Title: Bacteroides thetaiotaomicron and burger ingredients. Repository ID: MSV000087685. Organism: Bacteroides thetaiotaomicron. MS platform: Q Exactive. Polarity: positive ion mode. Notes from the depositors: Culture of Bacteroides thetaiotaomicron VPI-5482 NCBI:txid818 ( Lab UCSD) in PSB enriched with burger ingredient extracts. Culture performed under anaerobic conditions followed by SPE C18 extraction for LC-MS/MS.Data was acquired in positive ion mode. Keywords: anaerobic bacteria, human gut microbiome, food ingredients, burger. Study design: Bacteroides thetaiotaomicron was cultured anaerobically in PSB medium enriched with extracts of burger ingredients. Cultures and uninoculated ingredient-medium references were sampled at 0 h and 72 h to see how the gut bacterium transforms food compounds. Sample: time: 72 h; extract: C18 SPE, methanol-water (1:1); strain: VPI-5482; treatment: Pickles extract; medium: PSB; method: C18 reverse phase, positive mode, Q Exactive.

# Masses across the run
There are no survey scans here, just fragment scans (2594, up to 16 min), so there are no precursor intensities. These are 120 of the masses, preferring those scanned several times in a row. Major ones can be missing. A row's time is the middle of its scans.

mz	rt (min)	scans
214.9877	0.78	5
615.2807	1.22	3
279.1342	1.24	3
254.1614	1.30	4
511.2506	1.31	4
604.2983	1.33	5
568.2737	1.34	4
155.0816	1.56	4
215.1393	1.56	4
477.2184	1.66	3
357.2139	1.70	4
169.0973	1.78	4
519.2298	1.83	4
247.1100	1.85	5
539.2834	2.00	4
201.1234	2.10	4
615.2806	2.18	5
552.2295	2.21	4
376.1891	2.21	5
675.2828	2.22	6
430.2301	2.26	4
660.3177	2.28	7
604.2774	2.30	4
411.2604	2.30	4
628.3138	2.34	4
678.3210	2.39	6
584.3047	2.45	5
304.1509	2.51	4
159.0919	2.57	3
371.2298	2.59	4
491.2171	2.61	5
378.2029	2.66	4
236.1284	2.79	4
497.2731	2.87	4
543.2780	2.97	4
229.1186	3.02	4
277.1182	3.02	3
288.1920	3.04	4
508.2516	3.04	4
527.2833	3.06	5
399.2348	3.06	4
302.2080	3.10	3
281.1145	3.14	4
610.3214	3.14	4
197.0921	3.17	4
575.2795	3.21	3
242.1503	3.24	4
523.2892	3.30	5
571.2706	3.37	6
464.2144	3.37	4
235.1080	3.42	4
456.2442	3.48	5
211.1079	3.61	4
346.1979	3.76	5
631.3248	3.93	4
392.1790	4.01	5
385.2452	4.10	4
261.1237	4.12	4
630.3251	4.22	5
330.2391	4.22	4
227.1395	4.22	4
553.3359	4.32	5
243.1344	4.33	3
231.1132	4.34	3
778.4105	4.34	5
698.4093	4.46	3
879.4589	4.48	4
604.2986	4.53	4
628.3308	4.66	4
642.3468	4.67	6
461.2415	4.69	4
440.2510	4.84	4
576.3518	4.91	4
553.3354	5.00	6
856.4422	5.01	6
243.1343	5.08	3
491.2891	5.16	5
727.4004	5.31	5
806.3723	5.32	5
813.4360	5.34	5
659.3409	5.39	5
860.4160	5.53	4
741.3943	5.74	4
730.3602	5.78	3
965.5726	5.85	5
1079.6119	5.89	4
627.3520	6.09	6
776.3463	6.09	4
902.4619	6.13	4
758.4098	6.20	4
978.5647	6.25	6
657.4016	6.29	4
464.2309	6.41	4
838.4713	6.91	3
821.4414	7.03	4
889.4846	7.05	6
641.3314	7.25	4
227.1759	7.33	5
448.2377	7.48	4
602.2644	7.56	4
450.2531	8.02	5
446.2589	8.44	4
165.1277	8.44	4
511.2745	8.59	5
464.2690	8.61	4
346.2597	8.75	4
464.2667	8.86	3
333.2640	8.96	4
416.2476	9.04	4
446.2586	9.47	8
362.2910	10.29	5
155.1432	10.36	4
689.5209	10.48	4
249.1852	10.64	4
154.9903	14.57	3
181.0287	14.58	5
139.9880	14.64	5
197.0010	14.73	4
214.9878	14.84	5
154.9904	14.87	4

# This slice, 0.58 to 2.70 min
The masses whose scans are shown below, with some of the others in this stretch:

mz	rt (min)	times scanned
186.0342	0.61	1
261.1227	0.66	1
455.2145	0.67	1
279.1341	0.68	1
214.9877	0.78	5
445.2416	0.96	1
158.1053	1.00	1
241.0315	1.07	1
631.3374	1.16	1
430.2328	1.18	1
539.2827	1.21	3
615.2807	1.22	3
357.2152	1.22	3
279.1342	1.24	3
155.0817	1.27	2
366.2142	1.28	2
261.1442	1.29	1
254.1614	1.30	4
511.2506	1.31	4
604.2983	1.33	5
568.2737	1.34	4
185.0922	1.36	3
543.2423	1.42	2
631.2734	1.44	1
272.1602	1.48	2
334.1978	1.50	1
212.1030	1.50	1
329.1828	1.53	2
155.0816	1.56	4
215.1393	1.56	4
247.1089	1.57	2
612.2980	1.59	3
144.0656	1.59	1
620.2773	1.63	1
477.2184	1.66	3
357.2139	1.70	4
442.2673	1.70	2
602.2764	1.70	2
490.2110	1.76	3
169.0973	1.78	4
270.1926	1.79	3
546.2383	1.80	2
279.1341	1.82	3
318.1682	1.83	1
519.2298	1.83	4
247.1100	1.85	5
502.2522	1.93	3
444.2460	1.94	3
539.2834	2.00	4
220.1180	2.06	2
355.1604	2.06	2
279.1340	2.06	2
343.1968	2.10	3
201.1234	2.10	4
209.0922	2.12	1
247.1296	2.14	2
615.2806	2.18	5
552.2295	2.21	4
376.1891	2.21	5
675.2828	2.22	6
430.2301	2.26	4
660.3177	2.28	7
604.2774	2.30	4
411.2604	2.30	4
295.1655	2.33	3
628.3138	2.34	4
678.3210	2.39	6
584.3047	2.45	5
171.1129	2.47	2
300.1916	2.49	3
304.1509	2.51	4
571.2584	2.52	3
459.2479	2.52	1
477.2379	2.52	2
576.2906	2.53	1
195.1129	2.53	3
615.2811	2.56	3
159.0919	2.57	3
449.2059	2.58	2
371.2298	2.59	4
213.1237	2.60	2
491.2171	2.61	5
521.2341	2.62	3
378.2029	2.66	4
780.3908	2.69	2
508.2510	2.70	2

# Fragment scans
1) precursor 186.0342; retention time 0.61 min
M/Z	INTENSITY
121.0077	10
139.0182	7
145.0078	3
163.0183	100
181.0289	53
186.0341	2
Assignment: Likely metal adduct ion.

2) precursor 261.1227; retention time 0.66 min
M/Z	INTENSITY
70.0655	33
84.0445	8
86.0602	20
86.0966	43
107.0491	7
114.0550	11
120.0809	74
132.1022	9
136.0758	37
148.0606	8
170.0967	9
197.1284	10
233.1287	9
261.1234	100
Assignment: Likely formula C14H16N2O3 ([M+H]+, ion C14H17N2O3+).
Candidates for C14H16N2O3 [M+H]+, with the chance of each:
  cyclo(Phe-4-Hyp), O=C1C(Cc2ccccc2)N=C(O)C2CC(O)CN12 28%
  cyclo(tyrosyl-prolyl), O=C1NC(Cc2ccc(O)cc2)C(=O)N2CCCC12 25%
  cyclo(-L-Phe-D-6-Hyp), O=C1C(Cc2ccccc2)N=C(O)C2(O)CCCN12 12%
  not listed 35%
Fragment ions:
  70.0655 C4H8N+
  84.0445 C4H6NO+
  86.0602 C4H8NO+
  86.0966 C5H12N+
  107.0491 C7H7O+
  114.0550 C5H8NO2+
  120.0809 C8H10N+
  136.0758 C8H10NO+
  170.0967 C12H12N+
  233.1287 C13H17N2O2+
  261.1234 C14H17N2O3+ (precursor)

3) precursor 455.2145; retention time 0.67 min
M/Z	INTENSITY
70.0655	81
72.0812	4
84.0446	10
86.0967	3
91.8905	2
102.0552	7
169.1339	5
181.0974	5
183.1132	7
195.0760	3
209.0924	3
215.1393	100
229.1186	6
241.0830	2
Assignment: Composition C20H31N4O8+; not identified further.
Fragment ions:
  70.0655 C4H8N+
  72.0812 C4H10N+
  84.0446 C4H6NO+
  102.0552 C4H8NO2+
  169.1339 C9H17N2O+
  181.0974 C9H13N2O2+
  183.1132 C9H15N2O2+
  215.1393 C10H19N2O3+
  229.1186 C10H17N2O4+

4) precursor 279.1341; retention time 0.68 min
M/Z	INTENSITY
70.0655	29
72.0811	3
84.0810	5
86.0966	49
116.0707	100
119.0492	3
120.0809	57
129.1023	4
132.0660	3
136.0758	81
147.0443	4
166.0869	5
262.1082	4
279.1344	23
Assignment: Tentative: tyrosyl-proline (C14H18N2O4, [M+H]+), N1(C(=O)C(N)Cc2ccc(O)cc2)CCCC1C(=O)O, or a close isomer. Belongs to Organic acids and derivatives > Carboxylic acids and derivatives.
Fragment ions:
  70.0655 C4H8N+
  72.0811 C4H10N+
  84.0810 C5H10N+
  86.0966 C5H12N+
  116.0707 C5H10NO2+
  119.0492 C8H7O+
  120.0809 C8H10N+
  136.0758 C8H10NO+
  147.0443 C9H7O2+
  262.1082 C14H16NO4+
  279.1344 C14H19N2O4+ (precursor)

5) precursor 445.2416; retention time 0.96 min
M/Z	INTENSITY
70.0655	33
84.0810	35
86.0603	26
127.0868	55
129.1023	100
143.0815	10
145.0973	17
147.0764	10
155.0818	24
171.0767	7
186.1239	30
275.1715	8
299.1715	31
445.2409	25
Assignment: Likely formula C18H32N6O7 ([M+H]+, ion C18H33N6O7+). Likely class: Polypeptides.
Fragment ions:
  70.0655 C4H8N+
  84.0810 C5H10N+
  86.0603 C4H8NO+
  127.0868 C6H11N2O+
  129.1023 C6H13N2O+
  143.0815 C6H11N2O2+
  145.0973 C6H13N2O2+
  147.0764 C5H11N2O3+
  155.0818 C7H11N2O2+
  171.0767 C7H11N2O3+
  186.1239 C8H16N3O2+
  275.1715 C11H23N4O4+
  299.1715 C13H23N4O4+
  445.2409 C18H33N6O7+ (precursor)

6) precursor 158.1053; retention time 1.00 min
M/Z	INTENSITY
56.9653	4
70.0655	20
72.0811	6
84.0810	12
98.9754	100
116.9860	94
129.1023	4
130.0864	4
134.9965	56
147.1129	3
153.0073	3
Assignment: Small ions: 84.0810 C5H10N+. Formula: undetermined. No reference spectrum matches.

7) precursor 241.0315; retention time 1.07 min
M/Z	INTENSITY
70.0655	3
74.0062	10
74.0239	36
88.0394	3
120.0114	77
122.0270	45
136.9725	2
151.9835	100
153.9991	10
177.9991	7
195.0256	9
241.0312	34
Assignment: Level 2: Cystine | C6H12N2O4S2 | [M+H]+ | NC(CSSCC(N)C(=O)O)C(=O)O. Compound class: Carboxylic acids and derivatives.
Fragment ions:
  74.0062 C2H4NS+
  74.0239 C2H4NO2+
  88.0394 C3H6NO2+
  120.0114 C3H6NO2S+
  122.0270 C3H8NO2S+
  136.9725 C3H5O2S2+
  151.9835 C3H6NO2S2+
  153.9991 C3H8NO2S2+
  177.9991 C5H8NO2S2+
  195.0256 C5H11N2O2S2+
  241.0312 C6H13N2O4S2+ (precursor)

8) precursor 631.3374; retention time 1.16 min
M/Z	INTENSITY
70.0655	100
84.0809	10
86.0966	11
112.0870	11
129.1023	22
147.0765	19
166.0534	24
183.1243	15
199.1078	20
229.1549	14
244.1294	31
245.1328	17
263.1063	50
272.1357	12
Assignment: Small ions: 147.0765 C5H11N2O3+, 129.1023 C6H13N2O+, 112.0870 C5H10N3+, 86.0966 C5H12N+, 84.0809 C5H10N+, 70.0655 C4H8N+. Often a marker: 70.0655 (proline immonium); isomers are possible. Formula: undetermined. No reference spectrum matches.

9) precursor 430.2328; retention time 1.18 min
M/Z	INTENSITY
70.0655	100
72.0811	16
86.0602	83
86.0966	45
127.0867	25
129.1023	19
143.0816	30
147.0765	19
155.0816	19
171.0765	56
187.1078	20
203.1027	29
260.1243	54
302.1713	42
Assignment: Small ions: 171.0765 C7H11N2O3+, 155.0816 C7H11N2O2+, 147.0765 C5H11N2O3+, 143.0816 C6H11N2O2+, 129.1023 C6H13N2O+, 127.0867 C6H11N2O+, 86.0966 C5H12N+, 86.0602 C4H8NO+, 72.0811 C4H10N+, 70.0655 C4H8N+. Often a marker: 86.0966 (leucine or isoleucine immonium), 70.0655 (proline immonium); isomers are possible. Formula: undetermined. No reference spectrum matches.

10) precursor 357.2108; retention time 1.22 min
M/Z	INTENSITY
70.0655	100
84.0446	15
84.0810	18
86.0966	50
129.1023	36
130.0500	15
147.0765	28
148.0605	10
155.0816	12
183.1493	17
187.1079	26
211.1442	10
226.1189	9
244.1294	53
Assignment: Small ions: 155.0816 C7H11N2O2+, 148.0605 C5H10NO4+, 147.0765 C5H11N2O3+, 130.0500 C5H8NO3+, 129.1023 C6H13N2O+, 86.0966 C5H12N+, 84.0810 C5H10N+, 84.0446 C4H6NO+, 70.0655 C4H8N+. Often a marker: 86.0966 (leucine or isoleucine immonium), 84.0810 (lysine or pipecolate immonium), 84.0446 (glutamate or glutamine fragment); isomers are possible. Formula: undetermined. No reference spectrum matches.

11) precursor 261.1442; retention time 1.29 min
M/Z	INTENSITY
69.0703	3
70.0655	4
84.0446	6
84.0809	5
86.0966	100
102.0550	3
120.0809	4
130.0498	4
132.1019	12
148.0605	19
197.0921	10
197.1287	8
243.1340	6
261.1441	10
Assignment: Formula C11H20N2O5, ion [M+H]+. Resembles Leu-Glu (OC(=O)C(CCC(=O)O)NC(=O)C(N)CC(C)C) but not peak for peak; possibly an isomer. Ambiguous: Isoleucylglutamate (CCC(C)C(N)C(=O)NC(CCC(=O)O)C(=O)O) fits too.
Fragment ions:
  69.0703 C5H9+
  70.0655 C4H8N+
  84.0446 C4H6NO+
  84.0809 C5H10N+
  86.0966 C5H12N+
  102.0550 C4H8NO2+
  130.0498 C5H8NO3+
  148.0605 C5H10NO4+
  243.1340 C11H19N2O4+
  261.1441 C11H21N2O5+ (precursor)

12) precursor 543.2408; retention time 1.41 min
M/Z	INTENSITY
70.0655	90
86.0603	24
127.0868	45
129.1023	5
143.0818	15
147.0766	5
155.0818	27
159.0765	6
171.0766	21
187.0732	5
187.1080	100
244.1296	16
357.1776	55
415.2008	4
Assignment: Likely formula C22H34N6O10 ([M+H]+, ion C22H35N6O10+).
Fragment ions:
  70.0655 C4H8N+
  86.0603 C4H8NO+
  127.0868 C6H11N2O+
  129.1023 C6H13N2O+
  143.0818 C6H11N2O2+
  147.0766 C5H11N2O3+
  155.0818 C7H11N2O2+
  159.0765 C6H11N2O3+
  171.0766 C7H11N2O3+
  187.0732 C8H7N6+
  187.1080 C8H15N2O3+
  244.1296 C10H18N3O4+
  357.1776 C15H25N4O6+

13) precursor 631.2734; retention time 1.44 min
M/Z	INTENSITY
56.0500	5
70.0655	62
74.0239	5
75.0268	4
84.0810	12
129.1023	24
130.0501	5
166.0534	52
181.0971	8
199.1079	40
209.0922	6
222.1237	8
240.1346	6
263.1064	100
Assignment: Likely formula C26H42N6O10S ([M+H]+, ion C26H43N6O10S+).
Candidates for C26H42N6O10S [M+H]+, with the chance of each:
  CS(=O)CCC(NC(=O)C1CCCN1C(=O)C(CCC(=O)O)NC(=O)C(CCCCN)NC(=O)C1CCC(=O)N1)C(=O)O (in silico) 21%
  not listed 79%
Fragment ions:
  56.0500 C3H6N+
  70.0655 C4H8N+
  74.0239 C2H4NO2+
  75.0268 C3H7S+
  84.0810 C5H10N+
  129.1023 C6H13N2O+
  130.0501 C5H8NO3+
  166.0534 C5H12NO3S+
  181.0971 C9H13N2O2+
  199.1079 C9H15N2O3+
  209.0922 C10H13N2O3+
  222.1237 C11H16N3O2+
  240.1346 C11H18N3O3+

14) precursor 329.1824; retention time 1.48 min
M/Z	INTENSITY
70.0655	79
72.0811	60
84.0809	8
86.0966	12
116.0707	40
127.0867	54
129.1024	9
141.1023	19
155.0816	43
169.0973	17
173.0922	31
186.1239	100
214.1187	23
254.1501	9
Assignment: Likely formula C14H24N4O5 ([M+H]+, ion C14H25N4O5+). Likely class: Carboxylic acids and derivatives.
Candidates for C14H24N4O5 [M+H]+, with the chance of each:
  Asn-Val-Pro, CC(C)C(NC(=O)C(N)CC(N)=O)C(=O)N1CCCC1C(=O)O 35%
  not listed 65%
Fragment ions:
  70.0655 C4H8N+
  72.0811 C4H10N+
  84.0809 C5H10N+
  86.0966 C5H12N+
  116.0707 C5H10NO2+
  127.0867 C6H11N2O+
  129.1024 C6H13N2O+
  141.1023 C7H13N2O+
  155.0816 C7H11N2O2+
  169.0973 C8H13N2O2+
  173.0922 C7H13N2O3+
  186.1239 C8H16N3O2+
  214.1187 C9H16N3O3+
  254.1501 C12H20N3O3+

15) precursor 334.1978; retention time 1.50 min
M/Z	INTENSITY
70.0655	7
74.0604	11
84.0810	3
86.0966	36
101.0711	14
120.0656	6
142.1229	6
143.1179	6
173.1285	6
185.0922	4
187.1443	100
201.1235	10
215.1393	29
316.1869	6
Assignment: Likely formula C14H27N3O6 ([M+H]+, ion C14H28N3O6+). Likely class: Polypeptides.
Candidates for C14H27N3O6 [M+H]+, with the chance of each:
  Thr-Leu-Thr, CC(C)CC(NC(=O)C(N)C(C)O)C(=O)NC(C(=O)O)C(C)O 19%
  Thr-Ile-Thr, CCC(C)C(NC(=O)C(N)C(C)O)C(=O)NC(C(=O)O)C(C)O 11%
  not listed 70%
Fragment ions:
  70.0655 C4H8N+
  74.0604 C3H8NO+
  86.0966 C5H12N+
  101.0711 C4H9N2O+
  120.0656 C4H10NO3+
  142.1229 C8H16NO+
  143.1179 C7H15N2O+
  173.1285 C8H17N2O2+
  185.0922 C8H13N2O3+
  187.1443 C9H19N2O2+
  201.1235 C9H17N2O3+
  215.1393 C10H19N2O3+
  316.1869 C14H26N3O5+

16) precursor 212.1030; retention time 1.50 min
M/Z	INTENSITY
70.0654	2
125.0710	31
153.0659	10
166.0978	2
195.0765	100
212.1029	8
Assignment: Likely formula C9H13N3O3 ([M+H]+, ion C9H14N3O3+).
Candidates for C9H13N3O3 [M+H]+, with the chance of each:
  NC(=O)CC1NC(=O)C2CCCN2C1=O (in silico) 21%
  not listed 79%
Fragment ions:
  125.0710 C6H9N2O+
  153.0659 C7H9N2O2+
  195.0765 C9H11N2O3+
  212.1029 C9H14N3O3+ (precursor)

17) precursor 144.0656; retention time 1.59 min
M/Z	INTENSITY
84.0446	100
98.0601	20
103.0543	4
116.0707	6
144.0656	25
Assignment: Composition C6H10NO3+; not identified further.
Candidates, with the chance of each:
  Methyl L-pyroglutamate, COC(=O)C1CCC(O)=N1 as [M+H]+ 10%
  Glutamic acid gamma methyl ester, COC(=O)CCC(N)C(=O)O as [M+H-H2O]+ 6%
  not listed 84%
Fragment ions:
  84.0446 C4H6NO+
  98.0601 C5H8NO+
  116.0707 C5H10NO2+
  144.0656 C6H10NO3+ (precursor)

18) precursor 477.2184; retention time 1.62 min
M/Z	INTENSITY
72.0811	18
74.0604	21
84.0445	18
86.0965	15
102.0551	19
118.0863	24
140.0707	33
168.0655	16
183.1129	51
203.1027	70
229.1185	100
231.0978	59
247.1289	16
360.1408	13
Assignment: Likely formula C19H32N4O10 ([M+H]+, ion C19H33N4O10+).
Candidates for C19H32N4O10 [M+H]+, with the chance of each:
  CC(C)C(NC(=O)C(CCC(=O)O)NC(=O)C(CCC(=O)O)NC(=O)C(N)C(C)O)C(=O)O (in silico) 16%
  not listed 84%
Fragment ions:
  72.0811 C4H10N+
  74.0604 C3H8NO+
  84.0445 C4H6NO+
  86.0965 C5H12N+
  102.0551 C4H8NO2+
  118.0863 C5H12NO2+
  140.0707 C7H10NO2+
  168.0655 C8H10NO3+
  183.1129 C9H15N2O2+
  203.1027 C8H15N2O4+
  229.1185 C10H17N2O4+
  231.0978 C9H15N2O5+
  247.1289 C10H19N2O5+
  360.1408 C14H22N3O8+

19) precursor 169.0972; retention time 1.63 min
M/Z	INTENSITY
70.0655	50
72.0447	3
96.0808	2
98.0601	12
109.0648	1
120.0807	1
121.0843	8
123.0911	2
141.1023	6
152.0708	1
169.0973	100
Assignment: Composition C8H13N2O2+; not identified further.
Fragment ions:
  70.0655 C4H8N+
  72.0447 C3H6NO+
  98.0601 C5H8NO+
  141.1023 C7H13N2O+
  169.0973 C8H13N2O2+ (precursor)

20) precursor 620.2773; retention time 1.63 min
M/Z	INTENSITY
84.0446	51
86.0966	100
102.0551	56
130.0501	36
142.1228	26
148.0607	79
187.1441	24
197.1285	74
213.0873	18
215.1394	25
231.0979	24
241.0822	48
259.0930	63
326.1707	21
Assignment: Likely formula C25H41N5O13 ([M+H]+, ion C25H42N5O13+). Likely class: Polypeptides.
Candidates for C25H41N5O13 [M+H]+, with the chance of each:
  CC(C)CC(N)C(=O)NC(C(=O)NC(CCC(=O)O)C(=O)NC(CCC(=O)O)C(=O)NC(CCC(=O)O)C(=O)O)C(C)O (in silico) 9%
  CCC(C)C(N)C(=O)NC(C(=O)NC(CCC(=O)O)C(=O)NC(CCC(=O)O)C(=O)NC(CCC(=O)O)C(=O)O)C(C)O (in silico) 4%
  not listed 87%
Fragment ions:
  84.0446 C4H6NO+
  86.0966 C5H12N+
  102.0551 C4H8NO2+
  130.0501 C5H8NO3+
  142.1228 C8H16NO+
  148.0607 C5H10NO4+
  187.1441 C9H19N2O2+
  197.1285 C10H17N2O2+
  213.0873 C9H13N2O4+
  215.1394 C10H19N2O3+
  231.0979 C9H15N2O5+
  241.0822 C10H13N2O5+
  259.0930 C10H15N2O6+
  326.1707 C15H24N3O5+

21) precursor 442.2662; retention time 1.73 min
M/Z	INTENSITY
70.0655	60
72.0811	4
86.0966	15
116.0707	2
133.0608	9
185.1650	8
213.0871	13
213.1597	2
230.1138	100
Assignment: Likely formula C20H35N5O6 ([M+H]+, ion C20H36N5O6+).
Candidates for C20H35N5O6 [M+H]+, with the chance of each:
  CC(C)CC(N)C(=O)NC(C(=O)N1CCCC1C(=O)NC(CC(N)=O)C(=O)O)C(C)C (in silico) 7%
  CCC(C)C(N)C(=O)NC(C(=O)N1CCCC1C(=O)NC(CC(N)=O)C(=O)O)C(C)C (in silico) 4%
  not listed 89%
Fragment ions:
  70.0655 C4H8N+
  86.0966 C5H12N+
  133.0608 C4H9N2O3+
  185.1650 C10H21N2O+
  213.0871 C9H13N2O4+
  230.1138 C9H16N3O4+

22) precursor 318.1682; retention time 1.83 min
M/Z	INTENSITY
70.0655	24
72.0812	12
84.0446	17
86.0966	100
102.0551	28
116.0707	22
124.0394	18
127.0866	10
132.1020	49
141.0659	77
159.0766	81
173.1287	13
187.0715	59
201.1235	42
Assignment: Small ions: 173.1287 C8H17N2O2+, 141.0659 C6H9N2O2+, 132.1020 C6H14NO2+, 127.0866 C6H11N2O+, 124.0394 C6H6NO2+, 116.0707 C5H10NO2+, 102.0551 C4H8NO2+, 86.0966 C5H12N+, 84.0446 C4H6NO+, 72.0812 C4H10N+, 70.0655 C4H8N+. Often a marker: 86.0966 (leucine or isoleucine immonium), 84.0446 (glutamate or glutamine fragment), 70.0655 (proline immonium); isomers are possible. Formula: undetermined. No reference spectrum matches.

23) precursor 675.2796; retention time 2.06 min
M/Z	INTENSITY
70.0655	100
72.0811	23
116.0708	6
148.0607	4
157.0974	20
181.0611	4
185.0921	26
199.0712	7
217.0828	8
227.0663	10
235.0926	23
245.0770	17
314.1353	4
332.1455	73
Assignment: Small ions: 157.0974 C7H13N2O2+, 116.0708 C5H10NO2+, 72.0811 C4H10N+, 70.0655 C4H8N+. Often a marker: 70.0655 (proline immonium); isomers are possible. Formula: undetermined. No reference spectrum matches.

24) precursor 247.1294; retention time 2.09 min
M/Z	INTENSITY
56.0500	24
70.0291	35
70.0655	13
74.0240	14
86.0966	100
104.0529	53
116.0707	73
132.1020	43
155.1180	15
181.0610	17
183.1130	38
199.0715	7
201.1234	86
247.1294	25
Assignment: Likely formula C10H18N2O5 ([M+H]+, ion C10H19N2O5+).
Candidates for C10H18N2O5 [M+H]+, with the chance of each:
  beta-Aspartylleucine, CC(C)CC(NC(=O)CC(N)C(=O)O)C(=O)O 43%
  Asp-Ile, CCC(C)C(NC(=O)C(N)CC(=O)O)C(=O)O 3%
  not listed 54%
Fragment ions:
  56.0500 C3H6N+
  70.0291 C3H4NO+
  70.0655 C4H8N+
  74.0240 C2H4NO2+
  86.0966 C5H12N+
  116.0707 C5H10NO2+
  132.1020 C6H14NO2+
  155.1180 C8H15N2O+
  181.0610 C8H9N2O3+
  183.1130 C9H15N2O2+
  199.0715 C8H11N2O4+
  201.1234 C9H17N2O3+
  247.1294 C10H19N2O5+ (precursor)

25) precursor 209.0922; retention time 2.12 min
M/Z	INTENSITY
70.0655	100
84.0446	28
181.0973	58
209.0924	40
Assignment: Composition C10H13N2O3+; not identified further. Likely class: Carboxylic acids and derivatives.
Candidates, with the chance of each:
  1,7-diazatricyclo[7.3.0.03,7]dodecane-2,6,8-trione, O=C1C2CCC(=O)N2C(=O)C2CCCN12 as [M+H]+ 21%
  Cyclo(Pro-Glu), O=C(O)CCC1NC(=O)C2CCCN2C1=O as [M+H-H2O]+ 10%
  PyroGlu-Pro, O=C1CCC(C(=O)N2CCCC2C(=O)O)N1 as [M+H-H2O]+ 6%
  not listed 63%
Fragment ions:
  70.0655 C4H8N+
  84.0446 C4H6NO+
  181.0973 C9H13N2O2+
  209.0924 C10H13N2O3+ (precursor)

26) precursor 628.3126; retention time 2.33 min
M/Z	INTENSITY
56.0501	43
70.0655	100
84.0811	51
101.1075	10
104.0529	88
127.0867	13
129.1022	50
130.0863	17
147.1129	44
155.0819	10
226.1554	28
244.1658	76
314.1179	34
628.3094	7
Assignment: Composition C27H46N7O8S+; not identified further. Likely class: Polypeptides.
Fragment ions:
  56.0501 C3H6N+
  70.0655 C4H8N+
  84.0811 C5H10N+
  101.1075 C5H13N2+
  104.0529 C4H10NS+
  127.0867 C6H11N2O+
  129.1022 C6H13N2O+
  130.0863 C6H12NO2+
  147.1129 C6H15N2O2+
  155.0819 C7H11N2O2+
  226.1554 C11H20N3O2+
  244.1658 C11H22N3O3+
  628.3094 C27H46N7O8S+ (precursor)

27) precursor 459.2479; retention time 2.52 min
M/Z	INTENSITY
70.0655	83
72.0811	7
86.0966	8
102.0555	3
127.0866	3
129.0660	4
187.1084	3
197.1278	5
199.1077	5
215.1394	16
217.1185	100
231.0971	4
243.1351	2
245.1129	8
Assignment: Composition C20H35N4O8+; not identified further. Likely class: Polypeptides.
Fragment ions:
  70.0655 C4H8N+
  72.0811 C4H10N+
  86.0966 C5H12N+
  129.0660 C5H9N2O2+
  197.1278 C10H17N2O2+
  199.1077 C9H15N2O3+
  215.1394 C10H19N2O3+
  217.1185 C9H17N2O4+
  245.1129 C10H17N2O5+

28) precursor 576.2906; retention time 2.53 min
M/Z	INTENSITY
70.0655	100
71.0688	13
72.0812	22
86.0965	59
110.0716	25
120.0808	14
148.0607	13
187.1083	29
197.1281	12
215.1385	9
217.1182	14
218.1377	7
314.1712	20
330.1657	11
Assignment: Small ions: 148.0607 C5H10NO4+, 120.0808 C8H10N+, 110.0716 C5H8N3+, 86.0965 C5H12N+, 72.0812 C4H10N+, 70.0655 C4H8N+. Often a marker: 110.0716 (histidine immonium), 86.0965 (leucine or isoleucine immonium), 70.0655 (proline immonium); isomers are possible. Formula: undetermined. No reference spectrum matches.

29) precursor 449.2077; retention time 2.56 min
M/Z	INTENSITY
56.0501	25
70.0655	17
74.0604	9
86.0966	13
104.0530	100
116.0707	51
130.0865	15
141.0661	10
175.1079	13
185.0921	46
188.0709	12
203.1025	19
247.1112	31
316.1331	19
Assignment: Tentatively CSCCC(NC(=O)C(NC(=O)C(N)C(C)O)C(C)O)C(=O)N1CCCC1C(=O)O or a related isomer (C18H32N4O7S, [M+H]+).
Fragment ions:
  56.0501 C3H6N+
  70.0655 C4H8N+
  74.0604 C3H8NO+
  86.0966 C5H12N+
  104.0530 C4H10NS+
  116.0707 C5H10NO2+
  130.0865 C6H12NO2+
  141.0661 C6H9N2O2+
  175.1079 C7H15N2O3+
  185.0921 C8H13N2O3+
  188.0709 C11H10NO2+
  203.1025 C8H15N2O4+
  247.1112 C10H19N2O3S+
  316.1331 C13H22N3O4S+

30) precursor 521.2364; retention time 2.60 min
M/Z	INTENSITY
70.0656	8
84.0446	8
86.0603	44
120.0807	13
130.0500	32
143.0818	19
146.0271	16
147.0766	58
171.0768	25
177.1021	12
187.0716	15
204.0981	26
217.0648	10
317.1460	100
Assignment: Likely formula C23H32N6O8 ([M+H]+, ion C23H33N6O8+).
Candidates for C23H32N6O8 [M+H]+, with the chance of each:
  NCC(=O)NC(Cc1ccccc1)C(=O)N1CC(O)CC1C(=O)NCC(=O)NC(CCC(N)=O)C(=O)O (in silico) 21%
  not listed 79%
Fragment ions:
  70.0656 C4H8N+
  84.0446 C4H6NO+
  86.0603 C4H8NO+
  120.0807 C8H10N+
  130.0500 C5H8NO3+
  143.0818 C6H11N2O2+
  147.0766 C5H11N2O3+
  171.0768 C7H11N2O3+
  177.1021 C10H13N2O+
  187.0716 C7H11N2O4+
  204.0981 C7H14N3O4+
  217.0648 C16H9O+
  317.1460 C12H21N4O6+

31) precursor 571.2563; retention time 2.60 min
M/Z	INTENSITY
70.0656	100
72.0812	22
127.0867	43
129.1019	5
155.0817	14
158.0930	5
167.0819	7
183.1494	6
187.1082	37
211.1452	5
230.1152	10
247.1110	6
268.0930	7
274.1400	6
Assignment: Likely formula C24H38N6O8S ([M+H]+, ion C24H39N6O8S+). This scan alone may not settle the call.
Candidates for C24H38N6O8S [M+H]+, with the chance of each:
  CSCCC(NC(=O)C1CCCN1C(=O)CNC(=O)C1CC(O)CN1C(=O)C1CCCN1C(=O)CN)C(=O)O (in silico) 13%
  not listed 87%
Fragment ions:
  70.0656 C4H8N+
  72.0812 C4H10N+
  127.0867 C6H11N2O+
  129.1019 C6H13N2O+
  155.0817 C7H11N2O2+
  158.0930 C6H12N3O2+
  167.0819 C8H11N2O2+
  183.1494 C10H19N2O+
  187.1082 C8H15N2O3+
  211.1452 C11H19N2O2+
  247.1110 C10H19N2O3S+
  268.0930 C11H14N3O5+
  274.1400 C11H20N3O5+

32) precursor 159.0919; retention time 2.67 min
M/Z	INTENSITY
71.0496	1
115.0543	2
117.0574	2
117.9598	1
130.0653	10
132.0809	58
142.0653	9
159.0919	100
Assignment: Likely formula C10H10N2 ([M+H]+, ion C10H11N2+).
Candidates for C10H10N2 [M+H]+, with the chance of each:
  1,2,3,4-tetrahydropyrrolo[2,3-b]indole, c1ccc2c3c([nH]c2c1)NCC3 15%
  not listed 85%
Fragment ions:
  130.0653 C9H8N+
  132.0809 C9H10N+
  142.0653 C10H8N+
  159.0919 C10H11N2+ (precursor)

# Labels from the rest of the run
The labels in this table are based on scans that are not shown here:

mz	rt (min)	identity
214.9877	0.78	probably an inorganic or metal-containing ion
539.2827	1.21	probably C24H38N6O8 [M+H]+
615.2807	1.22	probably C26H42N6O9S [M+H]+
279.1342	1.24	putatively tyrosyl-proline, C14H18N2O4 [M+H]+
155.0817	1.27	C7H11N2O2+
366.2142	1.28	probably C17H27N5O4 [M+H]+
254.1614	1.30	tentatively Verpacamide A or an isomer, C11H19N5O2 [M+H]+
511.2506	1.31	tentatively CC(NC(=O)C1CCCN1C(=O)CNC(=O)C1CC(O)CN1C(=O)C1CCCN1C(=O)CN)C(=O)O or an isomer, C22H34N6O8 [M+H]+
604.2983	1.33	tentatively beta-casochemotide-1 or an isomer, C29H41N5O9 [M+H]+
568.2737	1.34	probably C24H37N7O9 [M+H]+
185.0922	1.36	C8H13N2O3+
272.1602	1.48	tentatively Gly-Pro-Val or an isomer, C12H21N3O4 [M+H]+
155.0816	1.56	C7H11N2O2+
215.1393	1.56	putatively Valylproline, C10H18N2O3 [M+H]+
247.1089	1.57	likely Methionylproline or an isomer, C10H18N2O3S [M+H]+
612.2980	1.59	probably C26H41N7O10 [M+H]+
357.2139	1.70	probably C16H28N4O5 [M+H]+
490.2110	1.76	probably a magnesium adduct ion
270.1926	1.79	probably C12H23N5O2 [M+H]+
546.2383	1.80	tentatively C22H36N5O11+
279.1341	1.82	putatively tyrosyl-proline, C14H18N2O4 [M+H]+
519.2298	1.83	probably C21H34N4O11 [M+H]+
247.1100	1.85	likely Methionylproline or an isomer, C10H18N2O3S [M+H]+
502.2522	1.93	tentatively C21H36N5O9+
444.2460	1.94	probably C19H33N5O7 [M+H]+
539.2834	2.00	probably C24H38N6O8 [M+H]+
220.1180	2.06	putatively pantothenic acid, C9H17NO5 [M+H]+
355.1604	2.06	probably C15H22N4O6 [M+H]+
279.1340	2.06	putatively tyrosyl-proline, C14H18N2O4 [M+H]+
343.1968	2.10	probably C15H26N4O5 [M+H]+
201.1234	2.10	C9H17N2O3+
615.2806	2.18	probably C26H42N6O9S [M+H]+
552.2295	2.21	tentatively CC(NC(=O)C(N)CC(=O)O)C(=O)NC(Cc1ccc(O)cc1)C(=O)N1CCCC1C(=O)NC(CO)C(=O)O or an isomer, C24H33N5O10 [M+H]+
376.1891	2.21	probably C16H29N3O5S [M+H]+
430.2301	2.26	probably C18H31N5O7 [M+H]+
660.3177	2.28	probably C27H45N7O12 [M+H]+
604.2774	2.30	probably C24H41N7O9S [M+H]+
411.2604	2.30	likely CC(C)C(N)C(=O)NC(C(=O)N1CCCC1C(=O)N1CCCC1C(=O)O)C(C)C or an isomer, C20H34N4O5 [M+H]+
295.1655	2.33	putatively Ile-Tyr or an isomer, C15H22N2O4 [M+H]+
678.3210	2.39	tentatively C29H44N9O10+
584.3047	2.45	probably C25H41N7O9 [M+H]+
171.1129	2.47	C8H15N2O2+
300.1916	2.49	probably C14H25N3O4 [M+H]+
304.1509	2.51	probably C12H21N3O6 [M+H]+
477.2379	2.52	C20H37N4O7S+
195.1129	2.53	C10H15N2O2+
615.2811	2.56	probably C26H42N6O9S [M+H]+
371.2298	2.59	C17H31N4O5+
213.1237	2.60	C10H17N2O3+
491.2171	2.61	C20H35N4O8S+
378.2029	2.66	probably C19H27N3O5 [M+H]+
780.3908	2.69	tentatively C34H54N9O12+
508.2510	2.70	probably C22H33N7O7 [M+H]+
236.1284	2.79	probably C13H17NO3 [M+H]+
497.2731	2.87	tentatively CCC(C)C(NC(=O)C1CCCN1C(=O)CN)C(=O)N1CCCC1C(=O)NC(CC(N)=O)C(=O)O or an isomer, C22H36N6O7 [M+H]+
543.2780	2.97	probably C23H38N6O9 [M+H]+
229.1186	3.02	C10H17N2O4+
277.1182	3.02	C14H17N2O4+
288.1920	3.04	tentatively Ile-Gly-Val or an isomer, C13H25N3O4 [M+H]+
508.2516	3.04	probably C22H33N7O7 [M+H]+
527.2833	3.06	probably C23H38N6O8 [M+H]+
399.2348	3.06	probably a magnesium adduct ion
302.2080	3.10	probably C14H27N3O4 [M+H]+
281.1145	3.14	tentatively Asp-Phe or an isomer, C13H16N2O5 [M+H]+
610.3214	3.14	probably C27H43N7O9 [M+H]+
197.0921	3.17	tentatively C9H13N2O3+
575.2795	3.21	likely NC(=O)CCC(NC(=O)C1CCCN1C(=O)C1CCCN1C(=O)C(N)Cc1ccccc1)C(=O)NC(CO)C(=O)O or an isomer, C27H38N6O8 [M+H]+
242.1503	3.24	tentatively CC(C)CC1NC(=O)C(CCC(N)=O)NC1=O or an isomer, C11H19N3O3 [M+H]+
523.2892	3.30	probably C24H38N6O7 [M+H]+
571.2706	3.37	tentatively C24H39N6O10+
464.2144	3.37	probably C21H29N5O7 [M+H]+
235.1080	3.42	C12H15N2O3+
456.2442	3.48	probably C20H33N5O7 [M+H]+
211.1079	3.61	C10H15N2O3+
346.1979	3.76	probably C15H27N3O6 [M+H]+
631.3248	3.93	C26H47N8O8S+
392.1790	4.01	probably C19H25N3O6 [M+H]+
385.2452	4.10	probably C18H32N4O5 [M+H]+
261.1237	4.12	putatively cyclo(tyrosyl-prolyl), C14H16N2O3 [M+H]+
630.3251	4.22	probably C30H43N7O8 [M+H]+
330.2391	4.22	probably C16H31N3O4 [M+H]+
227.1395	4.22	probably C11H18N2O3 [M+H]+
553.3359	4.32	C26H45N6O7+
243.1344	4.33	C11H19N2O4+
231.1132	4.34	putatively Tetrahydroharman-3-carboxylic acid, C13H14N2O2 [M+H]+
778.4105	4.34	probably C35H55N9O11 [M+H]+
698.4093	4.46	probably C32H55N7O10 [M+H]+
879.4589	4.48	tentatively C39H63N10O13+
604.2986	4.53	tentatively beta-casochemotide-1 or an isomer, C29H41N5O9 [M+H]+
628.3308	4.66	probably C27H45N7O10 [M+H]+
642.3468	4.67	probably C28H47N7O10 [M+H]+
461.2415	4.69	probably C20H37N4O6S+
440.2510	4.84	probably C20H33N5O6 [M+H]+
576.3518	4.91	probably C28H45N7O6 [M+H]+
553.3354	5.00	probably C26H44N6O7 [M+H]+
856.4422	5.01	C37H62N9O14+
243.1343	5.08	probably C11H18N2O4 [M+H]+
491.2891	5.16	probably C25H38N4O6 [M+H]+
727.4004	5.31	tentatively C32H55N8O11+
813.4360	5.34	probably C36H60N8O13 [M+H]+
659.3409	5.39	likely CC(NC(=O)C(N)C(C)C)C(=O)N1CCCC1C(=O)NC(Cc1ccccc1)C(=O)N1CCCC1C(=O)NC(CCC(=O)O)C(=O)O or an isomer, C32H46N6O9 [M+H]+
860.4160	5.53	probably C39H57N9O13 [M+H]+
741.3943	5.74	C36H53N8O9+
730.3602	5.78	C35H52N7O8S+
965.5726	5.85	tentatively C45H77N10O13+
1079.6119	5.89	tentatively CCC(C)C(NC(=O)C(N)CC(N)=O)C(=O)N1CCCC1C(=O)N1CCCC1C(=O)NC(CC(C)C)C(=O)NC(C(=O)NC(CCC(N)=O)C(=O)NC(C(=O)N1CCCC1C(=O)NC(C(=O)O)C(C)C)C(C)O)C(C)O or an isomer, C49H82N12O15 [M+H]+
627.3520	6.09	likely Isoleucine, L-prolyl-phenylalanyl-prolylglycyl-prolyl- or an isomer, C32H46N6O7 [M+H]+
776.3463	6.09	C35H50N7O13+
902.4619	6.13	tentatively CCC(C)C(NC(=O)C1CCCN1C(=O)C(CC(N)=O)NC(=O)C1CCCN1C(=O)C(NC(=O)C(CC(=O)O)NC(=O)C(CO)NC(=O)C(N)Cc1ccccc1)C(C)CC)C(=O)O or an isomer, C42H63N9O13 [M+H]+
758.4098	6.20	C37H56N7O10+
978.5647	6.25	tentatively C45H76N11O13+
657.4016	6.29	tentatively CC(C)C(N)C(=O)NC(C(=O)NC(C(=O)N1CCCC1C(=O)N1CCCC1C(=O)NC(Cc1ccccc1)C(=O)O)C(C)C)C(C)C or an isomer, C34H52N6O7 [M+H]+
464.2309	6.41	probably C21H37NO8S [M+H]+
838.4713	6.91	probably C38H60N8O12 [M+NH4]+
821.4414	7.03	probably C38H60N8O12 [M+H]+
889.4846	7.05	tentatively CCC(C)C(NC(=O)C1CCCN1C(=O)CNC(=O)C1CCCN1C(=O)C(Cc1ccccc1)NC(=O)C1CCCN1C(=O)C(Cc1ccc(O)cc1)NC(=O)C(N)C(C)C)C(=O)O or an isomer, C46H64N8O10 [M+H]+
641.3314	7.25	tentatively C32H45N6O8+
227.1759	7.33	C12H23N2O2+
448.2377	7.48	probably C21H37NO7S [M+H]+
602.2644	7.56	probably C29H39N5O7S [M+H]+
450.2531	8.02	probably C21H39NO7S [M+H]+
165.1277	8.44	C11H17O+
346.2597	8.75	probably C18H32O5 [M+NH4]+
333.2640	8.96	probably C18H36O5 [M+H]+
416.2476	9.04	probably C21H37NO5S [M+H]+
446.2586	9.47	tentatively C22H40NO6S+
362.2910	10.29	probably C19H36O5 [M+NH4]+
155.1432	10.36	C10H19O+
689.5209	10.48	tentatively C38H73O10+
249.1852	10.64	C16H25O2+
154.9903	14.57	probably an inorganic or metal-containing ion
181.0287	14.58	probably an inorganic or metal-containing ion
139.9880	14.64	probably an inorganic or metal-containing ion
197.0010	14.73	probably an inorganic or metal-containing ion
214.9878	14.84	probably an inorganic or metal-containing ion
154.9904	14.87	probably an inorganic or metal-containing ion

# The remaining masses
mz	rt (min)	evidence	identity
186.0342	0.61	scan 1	probably a metal adduct ion
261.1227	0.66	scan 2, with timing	probably [M+H-H2O]+ of the molecule that gives 279.1341 (tentatively tyrosyl-proline or an isomer)
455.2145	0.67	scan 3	C20H31N4O8+
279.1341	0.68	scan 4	tentatively tyrosyl-proline or an isomer, C14H18N2O4 [M+H]+
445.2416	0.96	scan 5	probably C18H32N6O7 [M+H]+
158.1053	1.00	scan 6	no label
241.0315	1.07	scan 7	putatively Cystine, C6H12N2O4S2 [M+H]+
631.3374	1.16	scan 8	no label
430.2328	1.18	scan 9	no label
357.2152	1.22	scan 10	no label
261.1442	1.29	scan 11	tentatively Leu-Glu or an isomer, C11H20N2O5 [M+H]+
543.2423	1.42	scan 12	probably C22H34N6O10 [M+H]+
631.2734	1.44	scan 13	probably C26H42N6O10S [M+H]+
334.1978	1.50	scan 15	probably C14H27N3O6 [M+H]+
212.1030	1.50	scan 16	probably C9H13N3O3 [M+H]+
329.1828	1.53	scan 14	probably C14H24N4O5 [M+H]+
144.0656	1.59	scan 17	C6H10NO3+
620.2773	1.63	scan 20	probably C25H41N5O13 [M+H]+
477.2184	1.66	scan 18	probably C19H32N4O10 [M+H]+
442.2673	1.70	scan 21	probably C20H35N5O6 [M+H]+
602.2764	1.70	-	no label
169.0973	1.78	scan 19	C8H13N2O2+
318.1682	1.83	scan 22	no label
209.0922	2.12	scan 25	C10H13N2O3+
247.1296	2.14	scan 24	probably C10H18N2O5 [M+H]+
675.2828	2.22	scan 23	no label
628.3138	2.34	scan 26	C27H46N7O8S+
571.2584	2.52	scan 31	probably C24H38N6O8S [M+H]+
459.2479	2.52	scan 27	C20H35N4O8+
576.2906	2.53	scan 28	no label
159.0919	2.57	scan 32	probably C10H10N2 [M+H]+
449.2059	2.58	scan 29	tentatively CSCCC(NC(=O)C(NC(=O)C(N)C(C)O)C(C)O)C(=O)N1CCCC1C(=O)O or an isomer, C18H32N4O7S [M+H]+
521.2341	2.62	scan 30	probably C23H32N6O8 [M+H]+
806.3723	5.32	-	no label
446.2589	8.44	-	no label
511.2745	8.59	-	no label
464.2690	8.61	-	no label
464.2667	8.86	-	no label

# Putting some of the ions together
- At 0.68 min, 2 masses probably come from one molecule, tentatively tyrosyl-proline or an isomer (C14H18N2O4): 279.1341 [M+H]+ and 261.1227 [M+H-H2O]+.